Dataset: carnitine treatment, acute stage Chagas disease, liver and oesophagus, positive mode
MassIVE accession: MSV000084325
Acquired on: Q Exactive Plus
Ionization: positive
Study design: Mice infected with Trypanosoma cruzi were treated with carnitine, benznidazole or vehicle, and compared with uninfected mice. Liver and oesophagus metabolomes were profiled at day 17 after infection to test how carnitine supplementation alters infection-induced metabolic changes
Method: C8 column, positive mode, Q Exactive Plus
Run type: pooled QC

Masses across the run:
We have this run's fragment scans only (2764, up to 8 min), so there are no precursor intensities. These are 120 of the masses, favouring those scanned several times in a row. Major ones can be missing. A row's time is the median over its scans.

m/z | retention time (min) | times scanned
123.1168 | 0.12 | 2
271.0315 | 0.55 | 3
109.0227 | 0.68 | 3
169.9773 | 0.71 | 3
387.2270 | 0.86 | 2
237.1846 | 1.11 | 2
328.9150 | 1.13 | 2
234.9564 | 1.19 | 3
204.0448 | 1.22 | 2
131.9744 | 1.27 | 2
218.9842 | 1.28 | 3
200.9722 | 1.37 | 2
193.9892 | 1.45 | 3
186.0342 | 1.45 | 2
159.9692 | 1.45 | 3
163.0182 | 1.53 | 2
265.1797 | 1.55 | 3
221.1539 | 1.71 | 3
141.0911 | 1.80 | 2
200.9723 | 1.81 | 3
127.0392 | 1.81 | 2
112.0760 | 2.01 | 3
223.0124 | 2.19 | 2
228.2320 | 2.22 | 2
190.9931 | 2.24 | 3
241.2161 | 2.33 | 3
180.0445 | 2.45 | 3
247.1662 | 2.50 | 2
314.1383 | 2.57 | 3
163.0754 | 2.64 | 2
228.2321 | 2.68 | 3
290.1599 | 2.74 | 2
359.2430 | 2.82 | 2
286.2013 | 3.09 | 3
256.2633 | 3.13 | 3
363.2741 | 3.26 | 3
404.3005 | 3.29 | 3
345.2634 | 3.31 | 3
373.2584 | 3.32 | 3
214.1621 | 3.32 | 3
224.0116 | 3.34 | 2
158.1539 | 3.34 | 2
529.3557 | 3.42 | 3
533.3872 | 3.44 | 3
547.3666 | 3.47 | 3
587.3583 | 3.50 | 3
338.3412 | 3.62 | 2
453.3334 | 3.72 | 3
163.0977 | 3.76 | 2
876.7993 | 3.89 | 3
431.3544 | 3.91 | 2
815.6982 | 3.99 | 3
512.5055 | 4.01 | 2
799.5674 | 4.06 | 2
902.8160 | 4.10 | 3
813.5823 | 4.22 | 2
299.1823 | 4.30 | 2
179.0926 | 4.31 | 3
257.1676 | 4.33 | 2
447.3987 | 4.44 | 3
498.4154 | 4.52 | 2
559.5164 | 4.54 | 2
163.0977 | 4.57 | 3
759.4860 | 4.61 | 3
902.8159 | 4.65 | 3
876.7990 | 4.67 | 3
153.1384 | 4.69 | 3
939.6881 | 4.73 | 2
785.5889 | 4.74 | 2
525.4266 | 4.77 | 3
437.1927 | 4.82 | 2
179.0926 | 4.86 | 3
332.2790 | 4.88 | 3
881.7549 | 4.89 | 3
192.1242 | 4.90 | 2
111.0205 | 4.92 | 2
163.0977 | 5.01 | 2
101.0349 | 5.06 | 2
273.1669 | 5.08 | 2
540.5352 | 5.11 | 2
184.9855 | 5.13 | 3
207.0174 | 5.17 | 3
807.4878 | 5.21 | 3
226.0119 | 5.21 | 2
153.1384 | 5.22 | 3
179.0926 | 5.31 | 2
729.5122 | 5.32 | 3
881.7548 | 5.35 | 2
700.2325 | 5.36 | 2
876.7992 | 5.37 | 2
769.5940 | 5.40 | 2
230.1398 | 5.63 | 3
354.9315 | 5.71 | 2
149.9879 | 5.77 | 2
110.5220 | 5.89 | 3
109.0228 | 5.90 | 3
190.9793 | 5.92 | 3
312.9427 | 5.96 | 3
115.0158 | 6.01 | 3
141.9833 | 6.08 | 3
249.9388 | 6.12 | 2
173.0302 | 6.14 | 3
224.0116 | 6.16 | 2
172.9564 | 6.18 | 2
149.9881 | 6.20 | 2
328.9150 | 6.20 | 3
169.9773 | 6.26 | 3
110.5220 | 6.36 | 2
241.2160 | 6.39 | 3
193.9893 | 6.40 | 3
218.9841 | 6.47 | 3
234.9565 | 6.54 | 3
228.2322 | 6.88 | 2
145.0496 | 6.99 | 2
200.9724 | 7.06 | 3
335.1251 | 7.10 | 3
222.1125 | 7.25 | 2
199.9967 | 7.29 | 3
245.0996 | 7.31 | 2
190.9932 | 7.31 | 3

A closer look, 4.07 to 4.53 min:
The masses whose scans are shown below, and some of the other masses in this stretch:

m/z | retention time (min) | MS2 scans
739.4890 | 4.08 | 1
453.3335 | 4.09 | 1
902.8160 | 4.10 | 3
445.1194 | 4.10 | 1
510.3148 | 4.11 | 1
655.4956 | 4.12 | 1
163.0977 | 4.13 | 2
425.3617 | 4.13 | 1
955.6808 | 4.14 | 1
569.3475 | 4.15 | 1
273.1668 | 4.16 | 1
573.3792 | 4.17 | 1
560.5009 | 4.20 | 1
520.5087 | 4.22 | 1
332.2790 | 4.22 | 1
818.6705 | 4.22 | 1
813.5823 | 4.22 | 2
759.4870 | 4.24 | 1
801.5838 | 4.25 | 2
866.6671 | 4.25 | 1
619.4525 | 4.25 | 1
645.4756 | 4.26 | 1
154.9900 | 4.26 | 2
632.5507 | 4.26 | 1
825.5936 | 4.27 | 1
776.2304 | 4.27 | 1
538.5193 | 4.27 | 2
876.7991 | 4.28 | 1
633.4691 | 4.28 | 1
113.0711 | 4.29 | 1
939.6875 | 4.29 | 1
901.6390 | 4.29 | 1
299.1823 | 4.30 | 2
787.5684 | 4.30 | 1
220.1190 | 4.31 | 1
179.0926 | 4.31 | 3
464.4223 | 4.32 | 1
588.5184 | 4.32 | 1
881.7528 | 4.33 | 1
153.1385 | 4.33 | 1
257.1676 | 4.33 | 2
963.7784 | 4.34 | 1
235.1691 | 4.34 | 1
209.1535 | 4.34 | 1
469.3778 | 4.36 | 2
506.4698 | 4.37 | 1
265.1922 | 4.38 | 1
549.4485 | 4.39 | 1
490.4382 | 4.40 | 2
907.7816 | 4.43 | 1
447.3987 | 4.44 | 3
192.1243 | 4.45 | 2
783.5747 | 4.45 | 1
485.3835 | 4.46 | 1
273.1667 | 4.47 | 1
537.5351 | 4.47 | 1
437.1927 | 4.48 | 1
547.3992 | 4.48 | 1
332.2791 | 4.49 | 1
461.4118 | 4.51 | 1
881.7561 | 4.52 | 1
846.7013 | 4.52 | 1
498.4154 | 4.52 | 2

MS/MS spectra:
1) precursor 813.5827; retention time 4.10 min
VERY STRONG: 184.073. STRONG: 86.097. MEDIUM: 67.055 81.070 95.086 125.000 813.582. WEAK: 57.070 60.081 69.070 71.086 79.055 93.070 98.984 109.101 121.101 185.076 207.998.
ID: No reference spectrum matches. No formula scored well. Low-mass fragments fit 95.086 C7H11+, 86.097 C5H12N+, 81.070 C6H9+, 67.055 C5H7+.

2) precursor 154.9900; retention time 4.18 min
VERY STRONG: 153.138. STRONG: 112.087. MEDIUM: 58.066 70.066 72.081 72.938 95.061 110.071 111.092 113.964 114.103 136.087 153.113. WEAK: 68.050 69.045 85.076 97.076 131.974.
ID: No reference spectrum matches. No formula scored well.

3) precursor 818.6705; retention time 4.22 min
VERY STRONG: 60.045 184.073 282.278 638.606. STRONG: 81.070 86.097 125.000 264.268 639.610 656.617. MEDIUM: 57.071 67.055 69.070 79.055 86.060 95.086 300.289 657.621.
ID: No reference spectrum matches. No formula scored well. Precursor loses C6H10O5 to 656.617, C6H12O6 to 638.606. Low-mass fragments fit 95.086 C7H11+, 86.097 C5H12N+, 86.060 C4H8NO+, 81.070 C6H9+, 79.055 C6H7+, 69.070 C5H9+, 67.055 C5H7+, 60.045 C2H6NO+, 57.071 C4H9+.

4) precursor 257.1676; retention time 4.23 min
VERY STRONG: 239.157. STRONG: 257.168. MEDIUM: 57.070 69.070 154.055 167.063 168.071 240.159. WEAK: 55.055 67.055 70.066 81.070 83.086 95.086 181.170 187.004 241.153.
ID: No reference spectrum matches. Tentative formulas, best first: C13H25N2OS+ 0.88. If right, neutral C13H24N2OS, [M+H]+. If C13H25N2OS+: assigned ions: 239.157 C13H23N2S+, 81.070 C6H9+, 69.070 C5H9+, 57.070 C4H9+. Precursor loses H2O to 239.157.

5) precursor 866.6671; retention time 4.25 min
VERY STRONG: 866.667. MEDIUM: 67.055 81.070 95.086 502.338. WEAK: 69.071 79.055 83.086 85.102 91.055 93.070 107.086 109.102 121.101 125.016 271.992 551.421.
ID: Likely the lipid HexCer 42:1;O4 (C48H93NO10, [M+Na]+). This ion alone may not settle the call.
Assigned peaks:
  67.055 C5H7+
  69.071 C5H9+
  79.055 C6H7+
  81.070 C6H9+
  83.086 C6H11+
  85.102 C6H13+
  91.055 C7H7+
  93.070 C7H9+
  95.086 C7H11+
  107.086 C8H11+
  109.102 C8H13+
  121.101 C9H13+
  502.338 C26H48NO8+
  866.667 C48H93NNaO10+ precursor

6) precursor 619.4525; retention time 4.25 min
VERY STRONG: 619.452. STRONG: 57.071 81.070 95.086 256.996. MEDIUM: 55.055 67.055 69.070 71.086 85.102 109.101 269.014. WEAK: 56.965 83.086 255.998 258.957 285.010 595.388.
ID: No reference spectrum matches. No formula scored well. Low-mass fragments fit 109.101 C8H13+, 95.086 C7H11+, 85.102 C6H13+, 83.086 C6H11+, 81.070 C6H9+, 71.086 C5H11+, 69.070 C5H9+, 67.055 C5H7+, 57.071 C4H9+, 55.055 C4H7+.

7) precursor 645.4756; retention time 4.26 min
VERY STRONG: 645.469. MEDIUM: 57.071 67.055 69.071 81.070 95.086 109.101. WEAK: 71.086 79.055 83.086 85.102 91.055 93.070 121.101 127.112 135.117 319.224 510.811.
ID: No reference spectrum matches. Tentative formulas, best first: C36H69O7S+ 0.81. If right, neutral C36H68O7S, [M+H]+. If C36H69O7S+: fragments: 135.117 C10H15+, 127.112 C8H15O+, 121.101 C9H13+, 109.101 C8H13+, 95.086 C7H11+, 93.070 C7H9+, 91.055 C7H7+, 85.102 C6H13+, 83.086 C6H11+, 81.070 C6H9+, 79.055 C6H7+, 71.086 C5H11+, 69.071 C5H9+, 67.055 C5H7+, 57.071 C4H9+.

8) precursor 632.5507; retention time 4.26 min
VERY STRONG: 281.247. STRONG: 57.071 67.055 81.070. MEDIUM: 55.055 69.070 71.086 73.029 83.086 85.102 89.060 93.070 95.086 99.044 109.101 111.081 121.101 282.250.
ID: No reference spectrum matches. No formula scored well. Low-mass fragments fit 121.101 C9H13+, 111.081 C7H11O+, 109.101 C8H13+, 99.044 C5H7O2+, 95.086 C7H11+, 93.070 C7H9+, 89.060 C4H9O2+, 85.102 C6H13+, 83.086 C6H11+, 81.070 C6H9+, 73.029 C3H5O2+, 71.086 C5H11+, 69.070 C5H9+, 67.055 C5H7+, 57.071 C4H9+, 55.055 C4H7+.

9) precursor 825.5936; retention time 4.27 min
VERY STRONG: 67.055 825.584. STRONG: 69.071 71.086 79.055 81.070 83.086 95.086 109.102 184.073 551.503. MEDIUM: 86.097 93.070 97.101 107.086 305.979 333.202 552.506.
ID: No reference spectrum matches. No formula scored well. Low-mass fragments fit 109.102 C8H13+, 107.086 C8H11+, 97.101 C7H13+, 95.086 C7H11+, 93.070 C7H9+, 86.097 C5H12N+, 83.086 C6H11+, 81.070 C6H9+, 79.055 C6H7+, 71.086 C5H11+, 69.071 C5H9+, 67.055 C5H7+.

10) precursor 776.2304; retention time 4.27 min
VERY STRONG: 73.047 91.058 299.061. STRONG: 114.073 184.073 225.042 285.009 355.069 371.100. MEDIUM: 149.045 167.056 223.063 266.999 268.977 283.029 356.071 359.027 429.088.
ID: Reads as siloxane background ion.

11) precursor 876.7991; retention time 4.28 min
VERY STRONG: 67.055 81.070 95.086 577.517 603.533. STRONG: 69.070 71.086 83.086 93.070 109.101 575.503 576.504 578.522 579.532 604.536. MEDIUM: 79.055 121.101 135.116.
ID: Level 3: TG 52:2 | C55H102O6 | [M+NH4]+.
Assigned peaks:
  67.055 C5H7+
  69.070 C5H9+
  71.086 C5H11+
  79.055 C6H7+
  81.070 C6H9+
  83.086 C6H11+
  93.070 C7H9+
  95.086 C7H11+
  109.101 C8H13+
  121.101 C9H13+
  135.116 C10H15+
  575.503 C37H67O4+
  577.517 C37H69O4+
  579.532 C37H71O4+
  603.533 C39H71O4+

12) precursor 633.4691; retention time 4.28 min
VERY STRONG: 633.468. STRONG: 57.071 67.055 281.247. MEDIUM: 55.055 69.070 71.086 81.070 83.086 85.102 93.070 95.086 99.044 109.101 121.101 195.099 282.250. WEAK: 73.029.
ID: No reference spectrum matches. Tentative formulas, best first: C36H66NaO7+ 0.20; C38H65O7+ 0.14. Low-mass fragments fit 121.101 C9H13+, 109.101 C8H13+, 99.044 C5H7O2+, 95.086 C7H11+, 93.070 C7H9+, 85.102 C6H13+, 83.086 C6H11+, 81.070 C6H9+, 73.029 C3H5O2+, 71.086 C5H11+, 69.070 C5H9+, 67.055 C5H7+, 57.071 C4H9+, 55.055 C4H7+.

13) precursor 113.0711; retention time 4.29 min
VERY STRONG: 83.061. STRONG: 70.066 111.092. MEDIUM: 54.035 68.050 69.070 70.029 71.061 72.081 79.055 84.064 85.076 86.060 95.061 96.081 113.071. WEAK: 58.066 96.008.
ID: C5H9N2O+; most likely C5H8N2O as [M+H]+. No structure assigned.
Candidates for C5H8N2O [M+H]+, with the chance of each:
  0.05 2H-pyrimidin-1-ylmethanol, OCN1C=CC=NC1
  0.05 3-(2-oxoethylamino)propanenitrile, N#CCCNCC=O
  0.90 other
Assigned peaks:
  54.035 C3H4N+ (loss of C2H5NO)
  68.050 C4H6N+ (loss of CH3NO)
  70.029 C3H4NO+ (loss of C2H5N)
  70.066 C4H8N+ (loss of HNCO)
  71.061 C3H7N2+ (loss of C2H2O)
  83.061 C4H7N2+ (loss of CH2O)
  85.076 C4H9N2+ (loss of CO)
  86.060 C4H8NO+ (loss of HCN)
  95.061 C5H7N2+ (loss of H2O)
  113.071 C5H9N2O+ precursor

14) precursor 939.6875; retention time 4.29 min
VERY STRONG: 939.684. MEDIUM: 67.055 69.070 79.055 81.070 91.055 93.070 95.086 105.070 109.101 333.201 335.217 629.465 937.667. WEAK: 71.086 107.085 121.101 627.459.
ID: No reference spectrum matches. No formula scored well. Low-mass fragments fit 121.101 C9H13+, 109.101 C8H13+, 107.085 C8H11+, 105.070 C8H9+, 95.086 C7H11+, 93.070 C7H9+, 91.055 C7H7+, 81.070 C6H9+, 79.055 C6H7+, 71.086 C5H11+, 69.070 C5H9+, 67.055 C5H7+.

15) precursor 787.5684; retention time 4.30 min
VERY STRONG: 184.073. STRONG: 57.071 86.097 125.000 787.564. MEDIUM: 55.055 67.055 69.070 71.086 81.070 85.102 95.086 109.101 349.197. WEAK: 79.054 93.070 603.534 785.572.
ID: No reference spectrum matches. No formula scored well. Low-mass fragments fit 109.101 C8H13+, 95.086 C7H11+, 86.097 C5H12N+, 85.102 C6H13+, 81.070 C6H9+, 71.086 C5H11+, 69.070 C5H9+, 67.055 C5H7+, 57.071 C4H9+, 55.055 C4H7+.

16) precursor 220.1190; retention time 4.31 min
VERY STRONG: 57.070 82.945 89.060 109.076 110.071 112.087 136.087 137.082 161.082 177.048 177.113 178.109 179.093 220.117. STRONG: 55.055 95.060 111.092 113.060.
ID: The ion is C10H14N5O+. This ion alone may not settle the call.
Assigned peaks:
  55.055 C4H7+ (loss of C6H7N5O)
  57.070 C4H9+ (loss of C6H5N5O)
  95.060 C5H7N2+ (loss of C5H7N3O)
  109.076 C6H9N2+ (loss of C4H5N3O)
  110.071 C5H8N3+ (loss of C5H6N2O)
  111.092 C6H11N2+ (loss of C4H3N3O)
  112.087 C5H10N3+ (loss of C5H4N2O)
  136.087 C7H10N3+ (loss of C3H4N2O)
  137.082 C6H9N4+ (loss of C4H5NO)
  161.082 C8H9N4+ (loss of C2H5NO)
  178.109 C8H12N5+ (loss of C2H2O)
  179.093 C8H11N4O+ (loss of C2H3N)
  220.117 C10H14N5O+ precursor

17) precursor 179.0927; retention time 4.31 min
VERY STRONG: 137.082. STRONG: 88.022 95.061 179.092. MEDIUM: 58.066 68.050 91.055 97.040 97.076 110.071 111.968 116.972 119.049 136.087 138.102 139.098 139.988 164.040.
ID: C8H11N4O+; most likely C8H10N4O as [M+H]+. No structure assigned.
Assigned peaks:
  58.066 C3H8N+ (loss of C5H3N3O)
  68.050 C4H6N+ (loss of C4H5N3O)
  95.061 C5H7N2+ (loss of C3H4N2O)
  97.040 C4H5N2O+ (loss of C4H6N2)
  97.076 C5H9N2+ (loss of C3H2N2O)
  110.071 C5H8N3+ (loss of C3H3NO)
  136.087 C7H10N3+ (loss of HNCO)
  137.082 C6H9N4+ (loss of C2H2O)
  179.092 C8H11N4O+ precursor

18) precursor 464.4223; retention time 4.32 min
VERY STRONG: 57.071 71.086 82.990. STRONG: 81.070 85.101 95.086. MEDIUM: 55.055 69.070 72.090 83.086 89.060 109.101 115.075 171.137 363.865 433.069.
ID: Best ion formula, uncertain: C26H59NO3P+. This ion alone may not settle the call.
Assigned peaks:
  55.055 C4H7+
  57.071 C4H9+
  69.070 C5H9+
  71.086 C5H11+
  81.070 C6H9+
  82.990 H4O3P+
  83.086 C6H11+
  85.101 C6H13+
  95.086 C7H11+
  109.101 C8H13+

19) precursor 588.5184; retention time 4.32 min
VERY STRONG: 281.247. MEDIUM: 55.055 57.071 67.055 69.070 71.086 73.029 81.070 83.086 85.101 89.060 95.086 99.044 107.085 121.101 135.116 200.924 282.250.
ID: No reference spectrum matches. Tentative formulas, best first: C34H70NO6+ 0.84. If right, neutral C34H66O6, [M+NH4]+. If C34H70NO6+: assigned product ions: 281.247 C18H33O2+, 135.116 C10H15+, 121.101 C9H13+, 107.085 C8H11+, 99.044 C5H7O2+, 95.086 C7H11+, 85.101 C6H13+, 83.086 C6H11+, 81.070 C6H9+, 73.029 C3H5O2+, 71.086 C5H11+, 69.070 C5H9+, 67.055 C5H7+, 57.071 C4H9+, 55.055 C4H7+.

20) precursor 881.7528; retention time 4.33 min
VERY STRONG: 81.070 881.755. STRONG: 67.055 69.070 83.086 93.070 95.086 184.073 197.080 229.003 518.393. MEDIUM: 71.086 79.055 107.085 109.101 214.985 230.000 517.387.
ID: Comes out with scan 11, and together they fit one molecule, C55H102O6, as [M+NH4]+ there and [M+Na]+ here. Without that clue: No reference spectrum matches. No formula scored well. Low-mass fragments fit 109.101 C8H13+, 107.085 C8H11+, 95.086 C7H11+, 93.070 C7H9+, 83.086 C6H11+, 81.070 C6H9+, 79.055 C6H7+, 71.086 C5H11+, 69.070 C5H9+, 67.055 C5H7+.

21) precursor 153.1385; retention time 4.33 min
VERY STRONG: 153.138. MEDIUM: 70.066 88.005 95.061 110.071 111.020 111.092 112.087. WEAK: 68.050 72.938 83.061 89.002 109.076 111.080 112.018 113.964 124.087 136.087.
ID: Best ion formula, uncertain: C9H17N2+. A better scan would help confirm this.

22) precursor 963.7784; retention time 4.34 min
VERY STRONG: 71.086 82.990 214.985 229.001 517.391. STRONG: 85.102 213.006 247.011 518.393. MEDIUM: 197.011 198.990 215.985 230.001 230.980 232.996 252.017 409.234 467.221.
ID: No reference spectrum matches. No formula scored well. Low-mass fragments fit 85.102 C6H13+, 71.086 C5H11+.

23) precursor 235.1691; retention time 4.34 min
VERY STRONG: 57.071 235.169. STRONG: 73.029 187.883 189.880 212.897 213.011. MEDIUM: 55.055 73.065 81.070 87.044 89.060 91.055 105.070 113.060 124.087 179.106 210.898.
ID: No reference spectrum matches. No formula scored well. Precursor loses C4H8 to 179.106. Low-mass fragments fit 105.070 C8H9+, 91.055 C7H7+, 89.060 C4H9O2+, 87.044 C4H7O2+, 81.070 C6H9+, 73.065 C4H9O+, 73.029 C3H5O2+, 57.071 C4H9+, 55.055 C4H7+.

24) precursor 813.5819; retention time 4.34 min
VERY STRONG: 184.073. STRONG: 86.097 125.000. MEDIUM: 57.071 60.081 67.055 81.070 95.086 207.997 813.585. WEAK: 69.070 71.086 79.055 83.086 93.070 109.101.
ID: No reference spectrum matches. No formula scored well. Low-mass fragments fit 95.086 C7H11+, 86.097 C5H12N+, 81.070 C6H9+, 67.055 C5H7+, 60.081 C3H10N+, 57.071 C4H9+.

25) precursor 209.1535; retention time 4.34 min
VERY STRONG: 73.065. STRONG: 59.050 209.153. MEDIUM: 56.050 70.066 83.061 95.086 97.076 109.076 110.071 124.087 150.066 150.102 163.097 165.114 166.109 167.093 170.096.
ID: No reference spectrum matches. No formula scored well. Low-mass fragments fit 150.102 C8H12N3+, 95.086 C7H11+, 73.065 C4H9O+, 59.050 C3H7O+.

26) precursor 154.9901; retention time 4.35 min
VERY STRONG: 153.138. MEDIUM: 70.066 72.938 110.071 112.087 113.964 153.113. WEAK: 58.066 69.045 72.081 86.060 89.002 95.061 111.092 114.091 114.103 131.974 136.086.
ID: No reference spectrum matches. No formula scored well.

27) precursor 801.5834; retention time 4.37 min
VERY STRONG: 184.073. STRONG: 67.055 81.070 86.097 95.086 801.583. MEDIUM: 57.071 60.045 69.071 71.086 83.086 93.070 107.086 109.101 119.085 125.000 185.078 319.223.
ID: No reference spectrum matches. No formula scored well. Low-mass fragments fit 119.085 C9H11+, 109.101 C8H13+, 107.086 C8H11+, 95.086 C7H11+, 93.070 C7H9+, 86.097 C5H12N+, 83.086 C6H11+, 81.070 C6H9+, 71.086 C5H11+, 69.071 C5H9+, 67.055 C5H7+, 60.045 C2H6NO+, 57.071 C4H9+.

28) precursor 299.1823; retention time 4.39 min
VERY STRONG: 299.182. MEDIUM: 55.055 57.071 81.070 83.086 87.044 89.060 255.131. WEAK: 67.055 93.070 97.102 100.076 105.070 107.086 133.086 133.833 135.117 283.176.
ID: Best ion formula, uncertain: C14H28NaO5+. A better scan would help confirm this.
Candidates for C14H28O5 [M+Na]+, with the chance of each:
  0.12 2,3,14-trihydroxytetradecanoic acid, O=C(O)C(O)C(O)CCCCCCCCCCCO
  0.88 other
Assigned peaks:
  55.055 C4H7+
  57.071 C4H9+
  67.055 C5H7+
  81.070 C6H9+
  83.086 C6H11+
  87.044 C4H7O2+
  89.060 C4H9O2+
  93.070 C7H9+
  97.102 C7H13+
  105.070 C8H9+
  107.086 C8H11+
  133.086 C6H13O3+ (loss of C8H15NaO2)
  135.117 C10H15+
  299.182 C14H28NaO5+ precursor

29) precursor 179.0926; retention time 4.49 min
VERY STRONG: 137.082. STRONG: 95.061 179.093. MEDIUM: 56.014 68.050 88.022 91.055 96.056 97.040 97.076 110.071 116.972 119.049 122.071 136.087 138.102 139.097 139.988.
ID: C8H11N4O+; most likely C8H10N4O as [M+H]+. No structure assigned.
Assigned peaks:
  56.014 C2H2NO+ (loss of C6H9N3)
  68.050 C4H6N+ (loss of C4H5N3O)
  95.061 C5H7N2+ (loss of C3H4N2O)
  96.056 C4H6N3+ (loss of C4H5NO)
  97.040 C4H5N2O+ (loss of C4H6N2)
  97.076 C5H9N2+ (loss of C3H2N2O)
  110.071 C5H8N3+ (loss of C3H3NO)
  122.071 C6H8N3+ (loss of C2H3NO)
  136.087 C7H10N3+ (loss of HNCO)
  137.082 C6H9N4+ (loss of C2H2O)
  179.093 C8H11N4O+ precursor

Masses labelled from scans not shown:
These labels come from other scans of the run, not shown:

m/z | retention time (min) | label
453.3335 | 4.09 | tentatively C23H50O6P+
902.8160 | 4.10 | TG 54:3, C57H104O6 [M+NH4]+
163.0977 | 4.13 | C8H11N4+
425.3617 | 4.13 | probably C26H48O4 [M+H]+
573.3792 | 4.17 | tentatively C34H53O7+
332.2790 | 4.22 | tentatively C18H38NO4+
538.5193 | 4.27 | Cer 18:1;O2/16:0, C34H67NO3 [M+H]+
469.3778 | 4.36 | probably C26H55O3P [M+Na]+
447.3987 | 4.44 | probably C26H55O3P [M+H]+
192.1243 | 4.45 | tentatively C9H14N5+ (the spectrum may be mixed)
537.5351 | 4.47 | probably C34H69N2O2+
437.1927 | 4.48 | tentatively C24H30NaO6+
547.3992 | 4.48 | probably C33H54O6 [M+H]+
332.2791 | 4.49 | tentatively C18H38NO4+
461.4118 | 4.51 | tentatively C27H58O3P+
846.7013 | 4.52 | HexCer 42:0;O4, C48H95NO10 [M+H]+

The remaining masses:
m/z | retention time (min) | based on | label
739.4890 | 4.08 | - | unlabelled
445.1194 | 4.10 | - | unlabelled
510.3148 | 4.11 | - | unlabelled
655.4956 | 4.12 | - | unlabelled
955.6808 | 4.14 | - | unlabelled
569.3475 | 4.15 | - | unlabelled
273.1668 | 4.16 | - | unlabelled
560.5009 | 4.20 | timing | probably [M+Na]+ of the molecule that gives 538.5193 (Cer 18:1;O2/16:0)
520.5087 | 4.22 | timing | probably [M+H-H2O]+ of the molecule that gives 538.5193 (Cer 18:1;O2/16:0)
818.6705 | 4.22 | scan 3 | unlabelled
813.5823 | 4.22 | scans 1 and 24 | unlabelled
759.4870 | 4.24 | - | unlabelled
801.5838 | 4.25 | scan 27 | unlabelled
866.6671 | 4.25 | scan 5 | likely HexCer 42:1;O4, C48H93NO10 [M+Na]+
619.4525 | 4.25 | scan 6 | unlabelled
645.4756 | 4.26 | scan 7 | unlabelled
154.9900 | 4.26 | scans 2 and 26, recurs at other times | unlabelled (perhaps background, or a peak's tail)
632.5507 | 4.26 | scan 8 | unlabelled
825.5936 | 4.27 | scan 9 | unlabelled
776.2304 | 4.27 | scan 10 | probably a siloxane background ion
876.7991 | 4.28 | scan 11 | TG 52:2, C55H102O6 [M+NH4]+
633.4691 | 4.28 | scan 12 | unlabelled
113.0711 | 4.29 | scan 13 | probably C5H8N2O [M+H]+
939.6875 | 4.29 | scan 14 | unlabelled
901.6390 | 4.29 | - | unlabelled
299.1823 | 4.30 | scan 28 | tentatively C14H28NaO5+
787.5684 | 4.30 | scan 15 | unlabelled
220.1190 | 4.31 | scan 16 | probably C10H14N5O+
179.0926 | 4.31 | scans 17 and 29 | probably C8H10N4O [M+H]+
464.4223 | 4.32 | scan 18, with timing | probably [M+NH4]+ of the molecule that gives 469.3778 (C26H55O3P)
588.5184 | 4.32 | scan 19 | unlabelled
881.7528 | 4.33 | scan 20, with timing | probably [M+Na]+ of the molecule that gives 876.7991 (TG 52:2)
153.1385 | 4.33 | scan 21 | tentatively C9H17N2+
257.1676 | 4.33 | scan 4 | unlabelled
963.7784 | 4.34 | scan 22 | unlabelled
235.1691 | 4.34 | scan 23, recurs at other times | unlabelled (perhaps background, or a peak's tail)
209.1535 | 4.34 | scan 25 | unlabelled
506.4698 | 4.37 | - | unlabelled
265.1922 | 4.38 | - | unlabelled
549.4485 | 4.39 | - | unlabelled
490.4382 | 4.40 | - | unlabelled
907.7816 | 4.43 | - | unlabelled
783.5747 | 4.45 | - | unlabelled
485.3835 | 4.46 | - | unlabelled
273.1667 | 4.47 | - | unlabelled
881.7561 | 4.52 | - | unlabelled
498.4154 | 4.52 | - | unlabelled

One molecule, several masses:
- At 4.27 min, 3 masses probably come from one molecule, Cer 18:1;O2/16:0 (C34H67NO3): 538.5193 [M+H]+, 560.5009 [M+Na]+ and 520.5087 [M+H-H2O]+.
- At 4.28 min, 2 masses probably come from one molecule, TG 52:2 (C55H102O6): 876.7991 [M+NH4]+ and 881.7528 [M+Na]+.
- At 4.36 min, 2 masses probably come from one molecule, C26H55O3P: 469.3778 [M+Na]+ and 464.4223 [M+NH4]+.